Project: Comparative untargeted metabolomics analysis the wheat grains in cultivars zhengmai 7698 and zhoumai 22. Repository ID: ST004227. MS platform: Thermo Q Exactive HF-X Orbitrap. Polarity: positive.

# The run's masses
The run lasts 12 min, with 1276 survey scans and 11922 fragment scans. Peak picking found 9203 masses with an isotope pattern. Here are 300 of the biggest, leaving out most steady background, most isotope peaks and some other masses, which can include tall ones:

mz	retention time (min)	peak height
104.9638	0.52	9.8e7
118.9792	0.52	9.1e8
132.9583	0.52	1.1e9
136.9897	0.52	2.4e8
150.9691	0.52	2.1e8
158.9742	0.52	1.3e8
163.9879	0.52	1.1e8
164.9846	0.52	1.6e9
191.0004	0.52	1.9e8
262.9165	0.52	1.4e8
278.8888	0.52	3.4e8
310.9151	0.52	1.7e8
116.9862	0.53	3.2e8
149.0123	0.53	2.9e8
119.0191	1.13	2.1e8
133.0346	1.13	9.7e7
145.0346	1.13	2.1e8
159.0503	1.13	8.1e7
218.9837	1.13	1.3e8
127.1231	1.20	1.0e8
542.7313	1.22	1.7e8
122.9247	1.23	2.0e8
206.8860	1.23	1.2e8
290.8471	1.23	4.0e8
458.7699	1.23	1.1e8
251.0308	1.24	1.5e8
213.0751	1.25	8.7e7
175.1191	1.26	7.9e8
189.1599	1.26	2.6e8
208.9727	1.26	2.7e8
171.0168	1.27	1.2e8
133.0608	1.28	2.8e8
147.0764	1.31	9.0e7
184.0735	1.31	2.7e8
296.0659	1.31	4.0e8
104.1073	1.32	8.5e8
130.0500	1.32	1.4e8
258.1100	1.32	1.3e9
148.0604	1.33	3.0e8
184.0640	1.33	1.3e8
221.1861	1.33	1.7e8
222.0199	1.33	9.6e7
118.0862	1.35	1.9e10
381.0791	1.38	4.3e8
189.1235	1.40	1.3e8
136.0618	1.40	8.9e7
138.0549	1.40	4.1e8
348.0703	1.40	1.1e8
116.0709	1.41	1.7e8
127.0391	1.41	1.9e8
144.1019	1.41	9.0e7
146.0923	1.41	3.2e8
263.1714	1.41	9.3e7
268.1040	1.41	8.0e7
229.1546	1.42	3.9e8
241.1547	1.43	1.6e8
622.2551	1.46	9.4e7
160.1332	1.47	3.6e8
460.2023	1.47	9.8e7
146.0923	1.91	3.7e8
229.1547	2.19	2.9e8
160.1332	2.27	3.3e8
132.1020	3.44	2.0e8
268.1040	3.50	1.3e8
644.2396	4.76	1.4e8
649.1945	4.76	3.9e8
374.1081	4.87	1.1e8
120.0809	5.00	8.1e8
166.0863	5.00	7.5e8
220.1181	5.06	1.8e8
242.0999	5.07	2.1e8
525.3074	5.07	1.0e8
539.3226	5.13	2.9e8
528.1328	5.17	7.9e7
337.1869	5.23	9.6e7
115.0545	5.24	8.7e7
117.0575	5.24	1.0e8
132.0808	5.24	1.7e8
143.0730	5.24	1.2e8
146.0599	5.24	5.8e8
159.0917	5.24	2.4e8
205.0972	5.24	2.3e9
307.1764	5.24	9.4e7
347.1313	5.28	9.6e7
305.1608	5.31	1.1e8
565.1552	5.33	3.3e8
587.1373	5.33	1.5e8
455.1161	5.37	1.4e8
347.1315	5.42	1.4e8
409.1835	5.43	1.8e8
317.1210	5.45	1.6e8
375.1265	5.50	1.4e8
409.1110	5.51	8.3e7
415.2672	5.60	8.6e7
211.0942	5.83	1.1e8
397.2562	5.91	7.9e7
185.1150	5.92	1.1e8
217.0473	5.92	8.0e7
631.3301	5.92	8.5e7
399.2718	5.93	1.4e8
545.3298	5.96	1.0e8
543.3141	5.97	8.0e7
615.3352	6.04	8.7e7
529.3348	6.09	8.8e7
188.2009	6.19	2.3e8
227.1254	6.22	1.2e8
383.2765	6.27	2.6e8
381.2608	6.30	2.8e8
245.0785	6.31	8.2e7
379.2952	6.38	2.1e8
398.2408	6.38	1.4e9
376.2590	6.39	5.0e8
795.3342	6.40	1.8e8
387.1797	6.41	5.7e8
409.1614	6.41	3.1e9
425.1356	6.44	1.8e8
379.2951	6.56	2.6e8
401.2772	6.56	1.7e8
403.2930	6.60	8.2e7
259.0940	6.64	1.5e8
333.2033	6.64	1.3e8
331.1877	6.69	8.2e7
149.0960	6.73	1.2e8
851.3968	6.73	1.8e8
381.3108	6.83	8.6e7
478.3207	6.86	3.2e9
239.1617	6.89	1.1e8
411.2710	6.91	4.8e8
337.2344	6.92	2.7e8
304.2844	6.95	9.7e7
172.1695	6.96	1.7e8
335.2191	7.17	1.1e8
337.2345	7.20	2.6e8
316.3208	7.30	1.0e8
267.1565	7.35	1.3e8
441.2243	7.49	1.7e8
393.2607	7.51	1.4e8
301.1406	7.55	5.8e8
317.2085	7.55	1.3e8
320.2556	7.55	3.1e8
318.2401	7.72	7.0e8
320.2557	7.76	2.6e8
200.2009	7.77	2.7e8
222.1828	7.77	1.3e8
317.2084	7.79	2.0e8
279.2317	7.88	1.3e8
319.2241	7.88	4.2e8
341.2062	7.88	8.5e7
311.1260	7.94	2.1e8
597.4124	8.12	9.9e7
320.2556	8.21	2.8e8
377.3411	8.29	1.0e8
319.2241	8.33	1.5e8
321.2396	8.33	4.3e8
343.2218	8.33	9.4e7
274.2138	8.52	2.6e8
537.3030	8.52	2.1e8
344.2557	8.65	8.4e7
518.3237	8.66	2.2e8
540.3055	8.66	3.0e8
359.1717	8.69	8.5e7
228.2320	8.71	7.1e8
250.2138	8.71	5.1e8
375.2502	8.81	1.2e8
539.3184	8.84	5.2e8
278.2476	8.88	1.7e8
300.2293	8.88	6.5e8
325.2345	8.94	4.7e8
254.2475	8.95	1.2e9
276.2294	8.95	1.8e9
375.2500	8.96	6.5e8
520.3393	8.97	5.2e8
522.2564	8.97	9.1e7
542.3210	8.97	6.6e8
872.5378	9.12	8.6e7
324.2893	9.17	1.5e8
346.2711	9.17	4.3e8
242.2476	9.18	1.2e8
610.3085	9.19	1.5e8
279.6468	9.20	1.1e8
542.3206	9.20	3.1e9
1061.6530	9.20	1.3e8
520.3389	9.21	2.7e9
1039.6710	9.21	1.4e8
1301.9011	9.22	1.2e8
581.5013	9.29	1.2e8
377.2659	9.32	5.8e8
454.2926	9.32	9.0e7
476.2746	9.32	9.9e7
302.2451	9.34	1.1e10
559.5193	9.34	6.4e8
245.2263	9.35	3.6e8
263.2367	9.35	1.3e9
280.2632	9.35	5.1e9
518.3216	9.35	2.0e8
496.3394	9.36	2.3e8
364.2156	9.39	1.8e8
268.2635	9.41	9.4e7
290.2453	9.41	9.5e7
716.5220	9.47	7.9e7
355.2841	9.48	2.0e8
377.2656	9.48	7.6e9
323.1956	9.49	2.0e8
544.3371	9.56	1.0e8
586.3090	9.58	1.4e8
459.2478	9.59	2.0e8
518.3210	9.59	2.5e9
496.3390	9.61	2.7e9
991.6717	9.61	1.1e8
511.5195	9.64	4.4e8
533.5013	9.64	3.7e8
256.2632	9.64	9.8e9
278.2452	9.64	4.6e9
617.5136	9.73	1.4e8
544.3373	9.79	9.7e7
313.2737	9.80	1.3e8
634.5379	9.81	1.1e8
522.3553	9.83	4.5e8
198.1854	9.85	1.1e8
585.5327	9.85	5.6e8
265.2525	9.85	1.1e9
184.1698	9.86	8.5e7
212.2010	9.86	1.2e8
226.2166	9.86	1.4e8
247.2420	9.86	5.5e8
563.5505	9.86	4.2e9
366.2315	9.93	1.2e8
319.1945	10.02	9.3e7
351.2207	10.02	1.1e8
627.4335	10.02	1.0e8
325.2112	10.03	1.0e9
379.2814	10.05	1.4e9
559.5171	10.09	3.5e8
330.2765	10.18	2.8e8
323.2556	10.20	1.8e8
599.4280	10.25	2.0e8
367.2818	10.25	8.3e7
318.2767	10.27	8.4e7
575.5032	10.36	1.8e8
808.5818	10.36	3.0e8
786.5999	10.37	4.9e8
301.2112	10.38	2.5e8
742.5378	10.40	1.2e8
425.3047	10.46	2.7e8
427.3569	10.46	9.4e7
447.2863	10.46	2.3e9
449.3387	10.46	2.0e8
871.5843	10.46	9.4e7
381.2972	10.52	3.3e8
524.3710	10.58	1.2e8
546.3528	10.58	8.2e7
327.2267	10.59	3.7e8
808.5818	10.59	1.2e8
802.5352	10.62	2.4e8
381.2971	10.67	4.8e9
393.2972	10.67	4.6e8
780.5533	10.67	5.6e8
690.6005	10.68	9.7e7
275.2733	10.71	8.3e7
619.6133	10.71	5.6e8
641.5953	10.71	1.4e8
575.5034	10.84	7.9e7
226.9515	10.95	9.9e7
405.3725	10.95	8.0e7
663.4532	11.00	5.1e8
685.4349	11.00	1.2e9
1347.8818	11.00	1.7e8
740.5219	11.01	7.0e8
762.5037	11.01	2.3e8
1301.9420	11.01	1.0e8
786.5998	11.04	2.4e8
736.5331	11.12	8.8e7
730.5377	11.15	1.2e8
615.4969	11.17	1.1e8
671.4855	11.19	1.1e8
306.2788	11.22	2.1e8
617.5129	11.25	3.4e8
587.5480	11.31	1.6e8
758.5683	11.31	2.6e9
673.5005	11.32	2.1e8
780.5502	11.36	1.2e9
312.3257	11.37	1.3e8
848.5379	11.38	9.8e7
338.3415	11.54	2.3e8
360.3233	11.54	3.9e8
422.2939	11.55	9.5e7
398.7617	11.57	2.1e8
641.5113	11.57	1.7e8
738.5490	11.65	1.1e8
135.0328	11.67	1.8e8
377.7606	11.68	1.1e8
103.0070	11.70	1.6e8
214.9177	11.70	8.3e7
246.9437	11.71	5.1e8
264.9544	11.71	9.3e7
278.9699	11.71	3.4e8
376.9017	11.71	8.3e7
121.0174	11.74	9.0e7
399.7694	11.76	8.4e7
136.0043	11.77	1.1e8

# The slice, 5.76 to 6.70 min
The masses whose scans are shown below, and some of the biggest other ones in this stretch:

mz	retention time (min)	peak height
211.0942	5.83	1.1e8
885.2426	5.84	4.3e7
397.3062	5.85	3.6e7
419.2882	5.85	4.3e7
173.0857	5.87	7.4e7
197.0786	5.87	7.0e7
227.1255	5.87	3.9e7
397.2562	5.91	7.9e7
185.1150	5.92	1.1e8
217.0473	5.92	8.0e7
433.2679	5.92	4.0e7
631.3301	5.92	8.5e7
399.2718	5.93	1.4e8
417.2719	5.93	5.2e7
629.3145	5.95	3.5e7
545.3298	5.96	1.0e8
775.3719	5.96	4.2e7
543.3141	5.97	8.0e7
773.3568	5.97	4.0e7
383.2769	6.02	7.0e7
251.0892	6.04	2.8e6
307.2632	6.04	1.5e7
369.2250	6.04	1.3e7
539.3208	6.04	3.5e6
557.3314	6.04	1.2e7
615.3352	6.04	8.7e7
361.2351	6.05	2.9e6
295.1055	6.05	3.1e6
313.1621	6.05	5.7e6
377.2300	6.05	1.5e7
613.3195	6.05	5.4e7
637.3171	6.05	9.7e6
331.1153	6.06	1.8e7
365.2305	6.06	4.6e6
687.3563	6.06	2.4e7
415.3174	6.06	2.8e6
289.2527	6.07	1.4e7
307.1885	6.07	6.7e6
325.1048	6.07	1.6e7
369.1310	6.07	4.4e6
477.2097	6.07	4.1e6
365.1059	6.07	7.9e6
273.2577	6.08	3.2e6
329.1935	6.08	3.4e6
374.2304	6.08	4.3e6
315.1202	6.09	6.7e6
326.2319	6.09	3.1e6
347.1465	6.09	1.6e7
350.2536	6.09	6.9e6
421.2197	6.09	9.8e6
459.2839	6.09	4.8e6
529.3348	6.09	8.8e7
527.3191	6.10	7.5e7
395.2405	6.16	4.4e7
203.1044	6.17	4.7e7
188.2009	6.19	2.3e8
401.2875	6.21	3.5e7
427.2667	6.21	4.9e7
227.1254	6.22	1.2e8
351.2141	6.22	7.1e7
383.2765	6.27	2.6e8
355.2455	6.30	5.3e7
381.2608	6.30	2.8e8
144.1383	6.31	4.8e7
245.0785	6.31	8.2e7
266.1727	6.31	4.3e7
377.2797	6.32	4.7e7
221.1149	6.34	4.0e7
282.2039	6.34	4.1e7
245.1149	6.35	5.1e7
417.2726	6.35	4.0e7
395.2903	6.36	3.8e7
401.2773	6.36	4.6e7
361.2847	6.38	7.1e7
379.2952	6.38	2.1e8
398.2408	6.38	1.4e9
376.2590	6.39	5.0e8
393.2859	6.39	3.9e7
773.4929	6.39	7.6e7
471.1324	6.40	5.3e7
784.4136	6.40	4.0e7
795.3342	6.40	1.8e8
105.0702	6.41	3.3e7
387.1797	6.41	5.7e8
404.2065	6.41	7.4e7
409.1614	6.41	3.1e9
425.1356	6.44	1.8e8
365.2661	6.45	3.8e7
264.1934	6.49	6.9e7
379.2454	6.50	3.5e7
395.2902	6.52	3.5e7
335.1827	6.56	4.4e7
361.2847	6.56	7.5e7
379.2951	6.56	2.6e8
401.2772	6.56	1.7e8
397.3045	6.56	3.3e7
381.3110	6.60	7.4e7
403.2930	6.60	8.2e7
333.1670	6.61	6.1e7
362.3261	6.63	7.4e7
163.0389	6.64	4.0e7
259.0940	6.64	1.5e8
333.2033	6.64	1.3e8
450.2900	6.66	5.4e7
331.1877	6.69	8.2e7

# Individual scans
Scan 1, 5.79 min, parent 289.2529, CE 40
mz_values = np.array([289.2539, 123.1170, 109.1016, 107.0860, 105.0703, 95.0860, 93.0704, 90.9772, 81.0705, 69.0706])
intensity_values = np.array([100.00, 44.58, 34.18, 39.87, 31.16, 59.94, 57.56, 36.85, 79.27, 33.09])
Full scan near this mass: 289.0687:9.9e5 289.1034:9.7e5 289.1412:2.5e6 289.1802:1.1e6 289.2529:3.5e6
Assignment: The ion is C20H33O+. Class: Prenol lipids.
Fragment ions:
- 69.0706: C5H9+
- 81.0705: C6H9+
- 93.0704: C7H9+
- 95.0860: C7H11+
- 105.0703: C8H9+
- 107.0860: C8H11+
- 109.1016: C8H13+
- 123.1170: C9H15+
- 289.2539: precursor

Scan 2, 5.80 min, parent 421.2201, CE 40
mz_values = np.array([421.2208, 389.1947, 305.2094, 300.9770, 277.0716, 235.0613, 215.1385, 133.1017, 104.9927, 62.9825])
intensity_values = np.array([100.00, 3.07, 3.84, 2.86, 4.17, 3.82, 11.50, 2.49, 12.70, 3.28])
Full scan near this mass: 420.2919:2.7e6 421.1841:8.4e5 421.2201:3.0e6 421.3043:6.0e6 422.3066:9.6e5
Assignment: Low-mass fragments fit 133.1017 C10H13+. The spectrum may be mixed.

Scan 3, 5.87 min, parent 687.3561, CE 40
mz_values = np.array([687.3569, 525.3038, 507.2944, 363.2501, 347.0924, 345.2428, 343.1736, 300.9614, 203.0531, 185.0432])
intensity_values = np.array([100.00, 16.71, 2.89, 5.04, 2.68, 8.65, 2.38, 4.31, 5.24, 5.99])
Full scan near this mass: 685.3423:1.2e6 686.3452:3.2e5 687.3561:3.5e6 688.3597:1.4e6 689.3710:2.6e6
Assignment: C32H56NaO14+; most likely C32H56O14 as [M+Na]+. No structure assigned.
Fragment ions:
- 185.0432: C6H10NaO5+
- 203.0531: C6H12NaO6+
- 343.1736: C15H28NaO7+
- 345.2428: C22H33O3+
- 347.0924: C21H15O5+
- 363.2501: C20H36NaO4+
- 507.2944: C26H44NaO8+
- 525.3038: C26H46NaO9+
- 687.3569: precursor

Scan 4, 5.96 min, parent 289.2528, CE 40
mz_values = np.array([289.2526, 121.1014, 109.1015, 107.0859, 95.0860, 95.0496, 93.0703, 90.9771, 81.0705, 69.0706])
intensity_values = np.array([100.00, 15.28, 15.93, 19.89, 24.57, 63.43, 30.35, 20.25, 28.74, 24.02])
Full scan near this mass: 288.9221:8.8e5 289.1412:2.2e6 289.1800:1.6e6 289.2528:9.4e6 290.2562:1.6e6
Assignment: The ion is C20H33O+. Class: Prenol lipids.
Fragment ions:
- 69.0706: C5H9+
- 81.0705: C6H9+
- 93.0703: C7H9+
- 95.0496: C6H7O+
- 95.0860: C7H11+
- 107.0859: C8H11+
- 109.1015: C8H13+
- 121.1014: C9H13+
- 289.2526: precursor

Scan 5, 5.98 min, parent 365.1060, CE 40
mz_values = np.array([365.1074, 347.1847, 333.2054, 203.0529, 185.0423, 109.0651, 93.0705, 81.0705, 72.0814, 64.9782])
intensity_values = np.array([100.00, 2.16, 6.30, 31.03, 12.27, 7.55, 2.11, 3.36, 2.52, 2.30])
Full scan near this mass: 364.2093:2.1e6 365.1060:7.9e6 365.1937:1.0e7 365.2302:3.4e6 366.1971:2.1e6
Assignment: C12H22NaO11+; most likely C12H22O11 as [M+Na]+. No structure assigned.
Fragment ions:
- 81.0705: C6H9+
- 93.0705: C7H9+
- 109.0651: C7H9O+
- 185.0423: C6H10NaO5+
- 203.0529: C6H12NaO6+
- 365.1074: precursor
Structure candidates for C12H22O11 [M+Na]+, most likely first:
- OCC1OC(OC2(CO)OCC(O)C(O)C2O)C(O)C(O)C1O (0.07)
- OCC1OC(OC2(O)COC(CO)C(O)C2O)C(O)C(O)C1O (0.07)
- OCC(O)C1OC(OC2(CO)OC(CO)C(O)C2O)C(O)C1O (0.06)
- something else (0.80)

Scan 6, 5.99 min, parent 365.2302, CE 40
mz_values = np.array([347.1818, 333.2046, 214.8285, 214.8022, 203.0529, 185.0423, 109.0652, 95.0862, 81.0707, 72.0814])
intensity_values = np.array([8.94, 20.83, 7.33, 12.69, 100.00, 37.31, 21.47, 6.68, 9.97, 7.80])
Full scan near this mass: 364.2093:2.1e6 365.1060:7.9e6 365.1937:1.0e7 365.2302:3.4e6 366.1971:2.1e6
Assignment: Tentative composition C19H34NaO5+. May be an in-source fragment. The spectrum may be mixed.

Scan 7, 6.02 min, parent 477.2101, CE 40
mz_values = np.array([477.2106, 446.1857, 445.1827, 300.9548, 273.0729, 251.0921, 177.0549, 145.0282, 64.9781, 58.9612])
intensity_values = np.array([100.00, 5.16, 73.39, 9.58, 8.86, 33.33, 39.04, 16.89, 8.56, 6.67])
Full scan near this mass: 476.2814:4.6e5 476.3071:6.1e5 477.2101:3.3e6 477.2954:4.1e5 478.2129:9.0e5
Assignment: C23H34NaO9+; most likely C23H34O9 as [M+Na]+. No structure assigned.
Fragment ions:
- 145.0282: C9H5O2+
- 177.0549: C10H9O3+
- 251.0921: C13H15O5+
- 445.1827: C22H30NaO8+
- 477.2106: precursor

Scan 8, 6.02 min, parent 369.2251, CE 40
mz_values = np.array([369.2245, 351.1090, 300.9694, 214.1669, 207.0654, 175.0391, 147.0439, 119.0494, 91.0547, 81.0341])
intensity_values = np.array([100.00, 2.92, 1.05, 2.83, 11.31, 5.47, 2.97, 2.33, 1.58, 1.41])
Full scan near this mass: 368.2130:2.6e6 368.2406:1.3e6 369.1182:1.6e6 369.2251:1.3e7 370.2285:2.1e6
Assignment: Low-mass fragments fit 91.0547 C7H7+, 81.0341 C5H5O+.

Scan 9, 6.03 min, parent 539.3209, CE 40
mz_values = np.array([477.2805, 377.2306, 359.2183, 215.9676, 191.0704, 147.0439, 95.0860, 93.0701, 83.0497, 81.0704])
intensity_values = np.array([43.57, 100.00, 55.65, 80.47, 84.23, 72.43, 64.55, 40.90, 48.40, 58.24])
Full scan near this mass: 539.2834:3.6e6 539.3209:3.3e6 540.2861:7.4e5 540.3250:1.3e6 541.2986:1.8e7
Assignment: Low-mass fragments fit 95.0860 C7H11+, 93.0701 C7H9+, 83.0497 C5H7O+, 81.0704 C6H9+. The spectrum may be mixed.

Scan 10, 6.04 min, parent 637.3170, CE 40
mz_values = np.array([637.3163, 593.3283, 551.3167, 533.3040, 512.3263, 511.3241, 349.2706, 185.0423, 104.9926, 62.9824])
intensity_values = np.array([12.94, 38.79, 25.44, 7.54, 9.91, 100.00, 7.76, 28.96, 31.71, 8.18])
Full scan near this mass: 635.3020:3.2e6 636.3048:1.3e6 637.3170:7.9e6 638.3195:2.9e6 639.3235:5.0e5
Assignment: Losses from the precursor: CO2 to 593.3283, C3H2O3 to 551.3167.

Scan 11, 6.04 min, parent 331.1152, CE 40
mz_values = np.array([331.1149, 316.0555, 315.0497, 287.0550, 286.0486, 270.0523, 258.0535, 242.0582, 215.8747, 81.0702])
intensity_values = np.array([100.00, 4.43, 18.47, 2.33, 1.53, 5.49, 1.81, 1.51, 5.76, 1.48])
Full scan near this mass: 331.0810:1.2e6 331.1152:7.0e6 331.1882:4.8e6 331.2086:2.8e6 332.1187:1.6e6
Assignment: Tentative composition C16H20NaO6+. The spectrum may be mixed.

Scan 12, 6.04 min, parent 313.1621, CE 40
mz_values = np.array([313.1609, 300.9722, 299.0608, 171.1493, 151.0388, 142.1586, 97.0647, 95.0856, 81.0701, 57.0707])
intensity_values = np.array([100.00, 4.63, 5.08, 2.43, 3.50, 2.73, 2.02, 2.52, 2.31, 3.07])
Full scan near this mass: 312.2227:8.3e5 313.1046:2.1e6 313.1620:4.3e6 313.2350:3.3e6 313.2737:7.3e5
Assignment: Low-mass fragments fit 95.0856 C7H11+, 81.0701 C6H9+, 57.0707 C4H9+. The spectrum may be mixed.

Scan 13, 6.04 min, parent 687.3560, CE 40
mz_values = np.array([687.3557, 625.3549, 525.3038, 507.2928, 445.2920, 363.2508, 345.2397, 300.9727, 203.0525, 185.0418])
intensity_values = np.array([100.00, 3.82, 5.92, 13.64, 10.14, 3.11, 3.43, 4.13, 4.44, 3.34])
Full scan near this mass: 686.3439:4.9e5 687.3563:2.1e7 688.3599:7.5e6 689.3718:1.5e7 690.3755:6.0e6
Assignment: C32H56NaO14+; most likely C32H56O14 as [M+Na]+. No structure assigned. Class: Prenol lipids.
Fragment ions:
- 185.0418: C6H10NaO5+
- 203.0525: C6H12NaO6+
- 345.2397: C20H34NaO3+
- 363.2508: C20H36NaO4+
- 445.2920: C25H42NaO5+
- 507.2928: C26H44NaO8+
- 525.3038: C26H46NaO9+
- 687.3557: precursor

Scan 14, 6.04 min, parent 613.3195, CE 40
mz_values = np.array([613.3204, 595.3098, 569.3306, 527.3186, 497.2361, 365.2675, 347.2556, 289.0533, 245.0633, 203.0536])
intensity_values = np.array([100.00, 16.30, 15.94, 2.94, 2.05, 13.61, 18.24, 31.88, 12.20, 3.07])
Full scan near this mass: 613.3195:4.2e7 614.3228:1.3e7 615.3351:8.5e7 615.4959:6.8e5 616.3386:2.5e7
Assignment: C29H50NaO12+; most likely C29H50O12 as [M+Na]+. No structure assigned.
Fragment ions:
- 203.0536: C6H12NaO6+
- 245.0633: C8H14NaO7+
- 289.0533: C9H14NaO9+
- 347.2556: C20H36NaO3+
- 365.2675: C20H38NaO4+
- 497.2361: C23H38NaO10+
- 527.3186: C26H48NaO9+
- 569.3306: C28H50NaO10+
- 595.3098: C29H48NaO11+
- 613.3204: precursor

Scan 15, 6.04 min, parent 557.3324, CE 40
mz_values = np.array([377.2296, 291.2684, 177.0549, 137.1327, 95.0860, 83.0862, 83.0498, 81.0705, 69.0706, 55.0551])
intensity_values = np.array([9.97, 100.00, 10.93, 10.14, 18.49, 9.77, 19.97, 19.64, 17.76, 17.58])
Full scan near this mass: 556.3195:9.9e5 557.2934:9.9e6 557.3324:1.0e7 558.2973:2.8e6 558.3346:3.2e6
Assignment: Ranked ion formulas (unconfirmed): C29H49O10+ 0.85. Assuming C29H49O10+: assigned product ions: 291.2684 C20H35O+, 177.0549 C10H9O3+, 137.1327 C10H17+, 95.0860 C7H11+, 83.0862 C6H11+, 83.0498 C5H7O+, 81.0705 C6H9+, 69.0706 C5H9+, 55.0551 C4H7+. The spectrum may be mixed.

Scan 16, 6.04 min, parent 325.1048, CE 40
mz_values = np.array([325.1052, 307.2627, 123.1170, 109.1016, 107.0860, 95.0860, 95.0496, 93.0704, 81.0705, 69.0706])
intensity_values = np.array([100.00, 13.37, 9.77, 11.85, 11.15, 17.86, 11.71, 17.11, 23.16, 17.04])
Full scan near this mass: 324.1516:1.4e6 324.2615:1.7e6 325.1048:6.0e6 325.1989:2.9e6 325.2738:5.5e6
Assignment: C17H18NaO5+; most likely C17H18O5 as [M+Na]+. No structure assigned. The spectrum may be mixed.
Fragment ions:
- 69.0706: C5H9+
- 81.0705: C6H9+
- 93.0704: C7H9+
- 95.0496: C6H7O+
- 95.0860: C7H11+
- 107.0860: C8H11+
- 109.1016: C8H13+
- 123.1170: C9H15+
- 325.1052: precursor

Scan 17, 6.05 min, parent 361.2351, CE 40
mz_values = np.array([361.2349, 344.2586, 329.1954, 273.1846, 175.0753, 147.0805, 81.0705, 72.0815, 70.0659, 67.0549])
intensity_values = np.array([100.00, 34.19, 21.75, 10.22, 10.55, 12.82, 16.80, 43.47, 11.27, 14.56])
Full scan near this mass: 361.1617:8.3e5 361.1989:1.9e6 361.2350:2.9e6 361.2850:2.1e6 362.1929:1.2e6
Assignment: Low-mass fragments fit 81.0705 C6H9+, 72.0815 C4H10N+, 70.0659 C4H8N+, 67.0549 C5H7+. Possible markers: 70.0659 (proline immonium). The spectrum may be mixed.

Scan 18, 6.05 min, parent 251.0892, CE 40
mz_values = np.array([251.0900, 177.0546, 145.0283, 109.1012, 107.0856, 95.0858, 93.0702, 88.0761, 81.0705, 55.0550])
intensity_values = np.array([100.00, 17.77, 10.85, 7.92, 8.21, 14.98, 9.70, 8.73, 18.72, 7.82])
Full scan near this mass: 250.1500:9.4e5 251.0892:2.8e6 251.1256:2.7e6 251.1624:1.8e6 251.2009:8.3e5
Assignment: Tentative composition C11H16NaO5+. This ion alone may not settle the call. The spectrum may be mixed.
Fragment ions:
- 55.0550: C4H7+
- 81.0705: C6H9+
- 93.0702: C7H9+
- 95.0858: C7H11+
- 107.0856: C8H11+
- 109.1012: C8H13+
- 145.0283: C9H5O2+
- 177.0546: C10H9O3+
- 251.0900: precursor

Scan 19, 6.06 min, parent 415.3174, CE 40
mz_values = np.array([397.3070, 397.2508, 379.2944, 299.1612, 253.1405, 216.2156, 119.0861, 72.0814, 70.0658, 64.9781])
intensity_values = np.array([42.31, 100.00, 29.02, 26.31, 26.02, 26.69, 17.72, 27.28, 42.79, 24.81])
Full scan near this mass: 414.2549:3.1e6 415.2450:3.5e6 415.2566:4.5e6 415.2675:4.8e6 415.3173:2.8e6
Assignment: Tentative composition C22H43N2O5+. This ion alone may not settle the call. The spectrum may be mixed.

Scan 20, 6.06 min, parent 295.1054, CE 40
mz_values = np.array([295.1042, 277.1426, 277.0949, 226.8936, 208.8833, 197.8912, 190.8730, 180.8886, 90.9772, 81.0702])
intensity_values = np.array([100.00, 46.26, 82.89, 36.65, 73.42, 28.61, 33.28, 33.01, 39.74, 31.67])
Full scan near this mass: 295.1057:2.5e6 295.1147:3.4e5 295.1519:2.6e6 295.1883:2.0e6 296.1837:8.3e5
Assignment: Losses from the precursor: H2O to 277.0949. Low-mass fragments fit 81.0702 C6H9+. The spectrum may be mixed.

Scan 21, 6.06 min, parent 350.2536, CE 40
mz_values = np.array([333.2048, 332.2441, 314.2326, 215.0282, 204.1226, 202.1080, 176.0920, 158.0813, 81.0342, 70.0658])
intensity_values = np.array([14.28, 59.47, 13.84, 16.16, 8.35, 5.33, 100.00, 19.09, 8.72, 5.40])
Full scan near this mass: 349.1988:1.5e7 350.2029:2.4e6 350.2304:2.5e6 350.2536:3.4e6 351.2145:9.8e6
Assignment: C17H36NO6+; most likely C17H35NO6 as [M+H]+. No structure assigned. The spectrum may be mixed.
Fragment ions:
- 70.0658: C4H8N+
- 81.0342: C5H5O+
- 158.0813: C7H12NO3+
- 176.0920: C7H14NO4+
- 314.2326: C17H32NO4+
- 332.2441: C17H34NO5+
Structure candidates for C17H35NO6 [M+H]+, most likely first:
- CCCCCCCCOCCCN1C(O)C(O)C(O)C(O)C1CO (in silico) (0.10)
- something else (0.90)

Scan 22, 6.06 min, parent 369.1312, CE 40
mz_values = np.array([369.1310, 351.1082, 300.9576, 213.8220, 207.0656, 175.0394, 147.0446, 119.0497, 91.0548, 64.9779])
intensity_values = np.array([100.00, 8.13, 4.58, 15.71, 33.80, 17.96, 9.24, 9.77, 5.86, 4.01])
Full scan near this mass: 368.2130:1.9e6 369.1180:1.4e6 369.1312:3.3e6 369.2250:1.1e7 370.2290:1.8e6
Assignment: Tentative composition C19H22NaO6+. The call may need more than this one scan. The spectrum may be mixed.
Fragment ions:
- 91.0548: C7H7+
- 119.0497: C8H7O+
- 147.0446: C9H7O2+
- 175.0394: C10H7O3+
- 207.0656: C11H11O4+
- 369.1310: precursor
Structure candidates for C19H22O6 [M+Na]+, most likely first:
- CCC(C)C(=O)OC1c2c(ccc3ccc(=O)oc23)OC(C)(C)C1O (0.05)
- CC(C)CC(=O)OC1c2c(ccc3ccc(=O)oc23)OC(C)(C)C1O (0.03)
- CCC(C)C(=O)OC1C(O)c2c(ccc3ccc(=O)oc23)OC1(C)C (0.03)
- something else (0.89)

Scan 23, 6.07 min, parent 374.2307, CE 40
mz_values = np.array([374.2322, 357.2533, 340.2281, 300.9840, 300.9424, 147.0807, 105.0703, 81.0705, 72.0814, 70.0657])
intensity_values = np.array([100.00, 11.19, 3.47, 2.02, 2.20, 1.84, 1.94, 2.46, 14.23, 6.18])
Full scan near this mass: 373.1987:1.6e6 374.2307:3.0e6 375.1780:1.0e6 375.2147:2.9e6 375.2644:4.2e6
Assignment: Low-mass fragments fit 105.0703 C8H9+, 81.0705 C6H9+, 72.0814 C4H10N+, 70.0657 C4H8N+. Possible markers: 70.0657 (proline immonium).

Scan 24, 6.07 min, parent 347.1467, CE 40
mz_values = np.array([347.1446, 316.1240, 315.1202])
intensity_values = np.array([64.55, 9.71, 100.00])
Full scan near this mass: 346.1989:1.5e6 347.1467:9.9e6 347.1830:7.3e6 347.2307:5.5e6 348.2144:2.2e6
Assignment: C17H24NaO6+; most likely C17H24O6 as [M+Na]+. No structure assigned. The spectrum may be mixed.
Fragment ions:
- 315.1202: C16H20NaO5+
- 347.1446: precursor

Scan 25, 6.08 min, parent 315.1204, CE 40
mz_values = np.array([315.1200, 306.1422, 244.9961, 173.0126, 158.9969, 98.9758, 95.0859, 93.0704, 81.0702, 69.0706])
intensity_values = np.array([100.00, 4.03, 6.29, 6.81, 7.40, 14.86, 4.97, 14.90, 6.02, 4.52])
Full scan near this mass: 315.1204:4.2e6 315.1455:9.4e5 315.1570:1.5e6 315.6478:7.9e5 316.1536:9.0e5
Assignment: Tentative composition C16H20NaO5+. This ion alone may not settle the call. The spectrum may be mixed.

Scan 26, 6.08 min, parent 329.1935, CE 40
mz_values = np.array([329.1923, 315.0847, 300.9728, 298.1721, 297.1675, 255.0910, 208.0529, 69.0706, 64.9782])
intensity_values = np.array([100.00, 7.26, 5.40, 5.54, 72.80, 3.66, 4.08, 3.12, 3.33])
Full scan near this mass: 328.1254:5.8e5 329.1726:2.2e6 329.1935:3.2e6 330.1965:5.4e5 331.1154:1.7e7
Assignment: Losses from the precursor: CH4O to 297.1675.

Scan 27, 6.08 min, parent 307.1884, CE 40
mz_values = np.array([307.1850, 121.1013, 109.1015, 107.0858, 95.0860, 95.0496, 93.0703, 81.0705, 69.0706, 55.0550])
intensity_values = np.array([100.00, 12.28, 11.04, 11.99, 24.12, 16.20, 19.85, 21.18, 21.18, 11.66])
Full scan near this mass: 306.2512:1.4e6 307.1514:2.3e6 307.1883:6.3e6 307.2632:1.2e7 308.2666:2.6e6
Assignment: Low-mass fragments fit 121.1013 C9H13+, 109.1015 C8H13+, 107.0858 C8H11+, 95.0860 C7H11+, 95.0496 C6H7O+, 93.0703 C7H9+, 81.0705 C6H9+, 69.0706 C5H9+, 55.0550 C4H7+. The spectrum may be mixed.

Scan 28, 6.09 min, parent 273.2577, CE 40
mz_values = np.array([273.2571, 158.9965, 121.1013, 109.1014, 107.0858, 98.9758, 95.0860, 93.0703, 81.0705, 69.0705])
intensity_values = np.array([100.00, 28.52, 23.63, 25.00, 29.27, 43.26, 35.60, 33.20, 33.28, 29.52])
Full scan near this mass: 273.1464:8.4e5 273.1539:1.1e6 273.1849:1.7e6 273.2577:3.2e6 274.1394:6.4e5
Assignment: The ion is C20H33+. The spectrum may be mixed.
Fragment ions:
- 69.0705: C5H9+
- 81.0705: C6H9+
- 93.0703: C7H9+
- 95.0860: C7H11+
- 107.0858: C8H11+
- 109.1014: C8H13+
- 121.1013: C9H13+
- 273.2571: precursor

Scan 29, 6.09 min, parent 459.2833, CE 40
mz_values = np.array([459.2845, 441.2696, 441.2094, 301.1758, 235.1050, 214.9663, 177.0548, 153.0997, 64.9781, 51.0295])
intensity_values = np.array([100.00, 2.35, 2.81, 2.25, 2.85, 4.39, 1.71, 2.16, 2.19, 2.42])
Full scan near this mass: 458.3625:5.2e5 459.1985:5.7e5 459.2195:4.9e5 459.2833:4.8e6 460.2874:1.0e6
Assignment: Unassigned.

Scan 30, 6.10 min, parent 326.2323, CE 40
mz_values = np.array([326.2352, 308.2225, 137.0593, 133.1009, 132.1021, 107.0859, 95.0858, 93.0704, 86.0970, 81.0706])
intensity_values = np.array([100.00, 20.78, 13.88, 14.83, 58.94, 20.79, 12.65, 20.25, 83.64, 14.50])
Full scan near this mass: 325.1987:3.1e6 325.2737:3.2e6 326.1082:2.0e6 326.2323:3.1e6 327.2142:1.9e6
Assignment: The ion is C18H32NO4+. Class: Carboxylic acids and derivatives.
Fragment ions:
- 81.0706: C6H9+
- 86.0970: C5H12N+
- 93.0704: C7H9+
- 95.0858: C7H11+
- 107.0859: C8H11+
- 132.1021: C6H14NO2+
- 133.1009: C10H13+
- 137.0593: C8H9O2+
- 308.2225: C18H30NO3+
- 326.2352: precursor
Structure candidates for C18H31NO4 [M+H]+, most likely first:
- N-<9,10-dihydrojasmonoyl>-(S)-isoleucine, CCCCCC1C(=O)CCC1CC(=O)NC(C(=O)O)C(C)CC (0.21)
- something else (0.79)

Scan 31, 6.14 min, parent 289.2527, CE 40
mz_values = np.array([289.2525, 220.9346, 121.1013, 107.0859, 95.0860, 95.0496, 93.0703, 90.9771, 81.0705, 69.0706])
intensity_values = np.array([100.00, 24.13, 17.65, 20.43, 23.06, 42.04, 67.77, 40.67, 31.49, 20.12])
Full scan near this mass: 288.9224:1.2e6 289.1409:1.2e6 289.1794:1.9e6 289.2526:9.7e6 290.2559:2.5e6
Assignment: The ion is C20H33O+. Class: Prenol lipids.
Fragment ions:
- 69.0706: C5H9+
- 81.0705: C6H9+
- 93.0703: C7H9+
- 95.0496: C6H7O+
- 95.0860: C7H11+
- 107.0859: C8H11+
- 121.1013: C9H13+
- 289.2525: precursor

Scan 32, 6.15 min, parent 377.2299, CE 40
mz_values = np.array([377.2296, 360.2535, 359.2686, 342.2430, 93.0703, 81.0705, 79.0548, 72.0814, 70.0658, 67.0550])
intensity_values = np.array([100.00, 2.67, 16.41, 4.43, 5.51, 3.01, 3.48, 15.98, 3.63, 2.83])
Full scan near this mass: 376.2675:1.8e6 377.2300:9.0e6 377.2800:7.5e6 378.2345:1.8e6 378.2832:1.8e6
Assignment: Low-mass fragments fit 93.0703 C7H9+, 81.0705 C6H9+, 79.0548 C6H7+, 72.0814 C4H10N+, 70.0658 C4H8N+, 67.0550 C5H7+. Possible markers: 70.0658 (proline immonium). The spectrum may be mixed.

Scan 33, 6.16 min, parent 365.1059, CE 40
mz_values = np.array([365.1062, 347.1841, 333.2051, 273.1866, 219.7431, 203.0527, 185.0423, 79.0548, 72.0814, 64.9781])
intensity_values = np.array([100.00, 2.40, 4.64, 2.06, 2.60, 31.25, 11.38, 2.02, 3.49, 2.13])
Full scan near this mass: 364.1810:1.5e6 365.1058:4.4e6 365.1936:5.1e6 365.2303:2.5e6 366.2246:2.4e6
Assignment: Tentative composition C12H22NaO11+. The spectrum may be mixed.
Fragment ions:
- 79.0548: C6H7+
- 185.0423: C6H10NaO5+
- 203.0527: C6H12NaO6+
- 365.1062: precursor

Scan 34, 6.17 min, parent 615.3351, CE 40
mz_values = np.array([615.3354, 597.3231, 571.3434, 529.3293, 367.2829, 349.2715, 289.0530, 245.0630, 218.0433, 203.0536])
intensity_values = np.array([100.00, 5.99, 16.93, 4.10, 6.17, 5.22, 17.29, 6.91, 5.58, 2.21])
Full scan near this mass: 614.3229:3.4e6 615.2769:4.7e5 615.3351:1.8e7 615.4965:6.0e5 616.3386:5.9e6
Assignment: C29H52NaO12+; most likely C29H52O12 as [M+Na]+. No structure assigned.
Fragment ions:
- 203.0536: C6H12NaO6+
- 218.0433: C8H10O7+•
- 245.0630: C8H14NaO7+
- 289.0530: C9H14NaO9+
- 349.2715: C20H38NaO3+
- 367.2829: C20H40NaO4+
- 615.3354: precursor

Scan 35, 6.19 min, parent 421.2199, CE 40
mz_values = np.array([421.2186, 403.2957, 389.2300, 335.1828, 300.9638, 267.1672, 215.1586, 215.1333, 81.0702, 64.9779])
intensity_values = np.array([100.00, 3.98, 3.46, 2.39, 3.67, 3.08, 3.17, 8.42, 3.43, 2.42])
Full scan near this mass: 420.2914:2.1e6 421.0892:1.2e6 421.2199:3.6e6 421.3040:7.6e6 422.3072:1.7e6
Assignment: Tentative composition C21H34NaO7+. This ion alone may not settle the call. The spectrum may be mixed.

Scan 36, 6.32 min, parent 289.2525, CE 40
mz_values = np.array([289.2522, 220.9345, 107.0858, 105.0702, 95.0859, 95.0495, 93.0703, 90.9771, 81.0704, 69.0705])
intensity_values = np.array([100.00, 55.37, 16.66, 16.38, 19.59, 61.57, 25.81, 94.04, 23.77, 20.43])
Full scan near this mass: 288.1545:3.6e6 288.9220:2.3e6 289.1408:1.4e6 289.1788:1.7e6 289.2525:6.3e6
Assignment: The ion is C20H33O+. The spectrum may be mixed.
Fragment ions:
- 69.0705: C5H9+
- 81.0704: C6H9+
- 93.0703: C7H9+
- 95.0495: C6H7O+
- 95.0859: C7H11+
- 105.0702: C8H9+
- 107.0858: C8H11+
- 289.2522: precursor

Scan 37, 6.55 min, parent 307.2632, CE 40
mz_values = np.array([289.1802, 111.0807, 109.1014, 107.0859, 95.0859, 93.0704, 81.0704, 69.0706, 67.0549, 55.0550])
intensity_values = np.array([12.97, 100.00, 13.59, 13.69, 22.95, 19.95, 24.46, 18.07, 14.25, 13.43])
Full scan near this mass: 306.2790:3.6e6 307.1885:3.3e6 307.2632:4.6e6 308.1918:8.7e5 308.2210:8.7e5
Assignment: The ion is C20H35O2+.
Fragment ions:
- 55.0550: C4H7+
- 67.0549: C5H7+
- 69.0706: C5H9+
- 81.0704: C6H9+
- 93.0704: C7H9+
- 95.0859: C7H11+
- 107.0859: C8H11+
- 109.1014: C8H13+
- 111.0807: C7H11O+

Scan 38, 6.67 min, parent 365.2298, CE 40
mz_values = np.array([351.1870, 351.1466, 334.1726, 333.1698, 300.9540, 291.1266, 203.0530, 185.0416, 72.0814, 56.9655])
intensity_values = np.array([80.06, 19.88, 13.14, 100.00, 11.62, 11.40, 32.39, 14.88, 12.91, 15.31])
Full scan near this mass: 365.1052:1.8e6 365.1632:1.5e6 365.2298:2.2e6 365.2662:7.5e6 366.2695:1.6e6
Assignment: Tentative composition C19H34NaO5+. This ion alone may not settle the call. The spectrum may be mixed.

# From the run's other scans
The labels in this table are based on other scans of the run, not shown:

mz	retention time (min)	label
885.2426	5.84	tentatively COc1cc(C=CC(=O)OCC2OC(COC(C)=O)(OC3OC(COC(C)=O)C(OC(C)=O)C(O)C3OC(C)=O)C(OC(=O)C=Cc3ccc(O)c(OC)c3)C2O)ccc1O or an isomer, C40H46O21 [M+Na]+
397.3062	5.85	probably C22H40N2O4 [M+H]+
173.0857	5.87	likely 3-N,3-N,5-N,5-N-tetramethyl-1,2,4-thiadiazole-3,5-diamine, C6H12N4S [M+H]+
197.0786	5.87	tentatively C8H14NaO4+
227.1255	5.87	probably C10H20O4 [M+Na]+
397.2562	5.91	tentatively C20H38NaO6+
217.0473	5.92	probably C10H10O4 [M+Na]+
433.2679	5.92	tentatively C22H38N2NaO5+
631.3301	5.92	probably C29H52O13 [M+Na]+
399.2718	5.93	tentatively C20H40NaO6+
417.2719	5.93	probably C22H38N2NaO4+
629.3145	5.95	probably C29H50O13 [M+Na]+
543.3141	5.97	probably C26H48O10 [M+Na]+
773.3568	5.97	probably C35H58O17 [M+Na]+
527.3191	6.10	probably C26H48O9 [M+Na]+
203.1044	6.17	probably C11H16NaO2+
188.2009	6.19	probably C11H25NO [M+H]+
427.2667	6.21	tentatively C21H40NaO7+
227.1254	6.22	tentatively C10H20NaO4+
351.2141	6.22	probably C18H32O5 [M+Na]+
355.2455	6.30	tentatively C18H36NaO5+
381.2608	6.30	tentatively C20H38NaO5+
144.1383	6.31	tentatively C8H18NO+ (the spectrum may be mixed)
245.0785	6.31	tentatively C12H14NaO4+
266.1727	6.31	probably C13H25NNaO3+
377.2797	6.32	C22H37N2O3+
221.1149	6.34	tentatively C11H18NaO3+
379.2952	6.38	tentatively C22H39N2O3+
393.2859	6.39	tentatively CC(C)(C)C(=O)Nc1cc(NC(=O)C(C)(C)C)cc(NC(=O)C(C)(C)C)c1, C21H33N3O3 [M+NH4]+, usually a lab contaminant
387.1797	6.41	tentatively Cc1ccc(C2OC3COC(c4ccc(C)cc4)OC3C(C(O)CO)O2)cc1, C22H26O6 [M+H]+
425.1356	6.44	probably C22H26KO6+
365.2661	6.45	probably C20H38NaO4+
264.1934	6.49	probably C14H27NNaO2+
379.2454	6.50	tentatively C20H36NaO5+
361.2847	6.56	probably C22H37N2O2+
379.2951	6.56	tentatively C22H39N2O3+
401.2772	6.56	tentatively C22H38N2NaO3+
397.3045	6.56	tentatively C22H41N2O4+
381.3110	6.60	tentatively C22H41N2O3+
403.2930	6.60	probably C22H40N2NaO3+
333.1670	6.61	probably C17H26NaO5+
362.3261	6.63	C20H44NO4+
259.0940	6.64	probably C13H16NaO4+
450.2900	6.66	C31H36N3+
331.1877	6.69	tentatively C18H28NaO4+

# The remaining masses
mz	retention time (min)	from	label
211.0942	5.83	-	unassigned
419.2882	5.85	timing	probably [M+Na]+ of the molecule that gives 397.3062 (C22H40N2O4)
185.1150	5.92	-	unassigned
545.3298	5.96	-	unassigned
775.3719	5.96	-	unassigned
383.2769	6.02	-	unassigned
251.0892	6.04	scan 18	tentatively C11H16NaO5+ (the spectrum may be mixed)
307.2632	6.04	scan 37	C20H35O2+
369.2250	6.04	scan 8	unassigned
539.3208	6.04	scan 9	unassigned
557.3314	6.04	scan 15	unassigned
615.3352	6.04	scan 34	probably C29H52O12 [M+Na]+
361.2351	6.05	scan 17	unassigned
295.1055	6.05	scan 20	unassigned
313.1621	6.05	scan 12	unassigned
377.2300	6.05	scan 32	unassigned
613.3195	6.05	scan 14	probably C29H50O12 [M+Na]+
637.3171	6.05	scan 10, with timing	probably [M+2Na-H]+ of the molecule that gives 615.3352 (C29H52O12)
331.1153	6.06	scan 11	tentatively C16H20NaO6+ (the spectrum may be mixed)
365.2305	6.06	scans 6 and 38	tentatively C19H34NaO5+ (the spectrum may be mixed)
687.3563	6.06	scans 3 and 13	probably C32H56O14 [M+Na]+
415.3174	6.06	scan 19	tentatively C22H43N2O5+ (the spectrum may be mixed)
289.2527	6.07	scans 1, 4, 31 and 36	C20H33O+
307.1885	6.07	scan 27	unassigned
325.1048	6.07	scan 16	probably C17H18O5 [M+Na]+ (the spectrum may be mixed)
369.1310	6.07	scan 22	tentatively C19H22NaO6+ (the spectrum may be mixed)
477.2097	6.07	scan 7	probably C23H34O9 [M+Na]+
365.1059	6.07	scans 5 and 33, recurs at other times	probably C12H22O11 [M+Na]+ (perhaps background, or a peak's tail)
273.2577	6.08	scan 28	C20H33+ (the spectrum may be mixed)
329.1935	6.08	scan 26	unassigned
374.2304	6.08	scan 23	unassigned
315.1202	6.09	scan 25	tentatively C16H20NaO5+ (the spectrum may be mixed)
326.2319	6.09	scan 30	C18H32NO4+
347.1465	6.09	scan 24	probably C17H24O6 [M+Na]+ (the spectrum may be mixed)
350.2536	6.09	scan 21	probably C17H35NO6 [M+H]+ (the spectrum may be mixed)
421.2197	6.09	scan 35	tentatively C21H34NaO7+ (the spectrum may be mixed)
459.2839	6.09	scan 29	unassigned
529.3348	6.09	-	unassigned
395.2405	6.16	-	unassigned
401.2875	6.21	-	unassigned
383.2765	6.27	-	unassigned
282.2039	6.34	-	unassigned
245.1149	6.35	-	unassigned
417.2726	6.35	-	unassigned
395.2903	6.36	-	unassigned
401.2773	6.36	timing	probably [M+Na]+ of the molecule that gives 379.2952 (tentatively C22H38N2O3)
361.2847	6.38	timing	probably [M+H-H2O]+ of the molecule that gives 379.2952 (tentatively C22H38N2O3)
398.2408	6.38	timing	probably [M+Na]+ of the molecule that gives 393.2859 (C21H33N3O3), usually a lab contaminant
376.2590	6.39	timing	probably [M+H]+ of the molecule that gives 393.2859 (C21H33N3O3), usually a lab contaminant
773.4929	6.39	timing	probably [2M+Na]+ of the molecule that gives 393.2859 (C21H33N3O3), usually a lab contaminant
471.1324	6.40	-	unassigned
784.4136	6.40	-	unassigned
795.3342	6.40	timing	probably [2M+Na]+ of the molecule that gives 387.1797 (C22H26O6)
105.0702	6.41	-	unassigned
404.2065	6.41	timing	probably [M+NH4]+ of the molecule that gives 387.1797 (C22H26O6)
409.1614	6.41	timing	probably [M+Na]+ of the molecule that gives 387.1797 (C22H26O6)
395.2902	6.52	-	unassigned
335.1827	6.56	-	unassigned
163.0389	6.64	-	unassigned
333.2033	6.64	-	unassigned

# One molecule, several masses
- At 5.85 min, 2 masses probably come from one molecule, C22H40N2O4: 397.3062 [M+H]+ and 419.2882 [M+Na]+.
- At 6.04 min, 2 masses probably come from one molecule, C29H52O12: 615.3352 [M+Na]+ and 637.3171 [M+2Na-H]+.
- At 6.38 min, 3 masses probably come from one molecule, C22H38N2O3: 379.2952 [M+H]+, 401.2773 [M+Na]+ and 361.2847 [M+H-H2O]+.
- At 6.39 min, 4 masses probably come from one molecule, tentatively CC(C)(C)C(=O)Nc1cc(NC(=O)C(C)(C)C)cc(NC(=O)C(C)(C)C)c1 (C21H33N3O3), usually a lab contaminant: 393.2859 [M+NH4]+, 376.2590 [M+H]+, 398.2408 [M+Na]+ and 773.4929 [2M+Na]+.
- At 6.41 min, 4 masses probably come from one molecule, tentatively Cc1ccc(C2OC3COC(c4ccc(C)cc4)OC3C(C(O)CO)O2)cc1 (C22H26O6): 387.1797 [M+H]+, 409.1614 [M+Na]+, 404.2065 [M+NH4]+ and 795.3342 [2M+Na]+.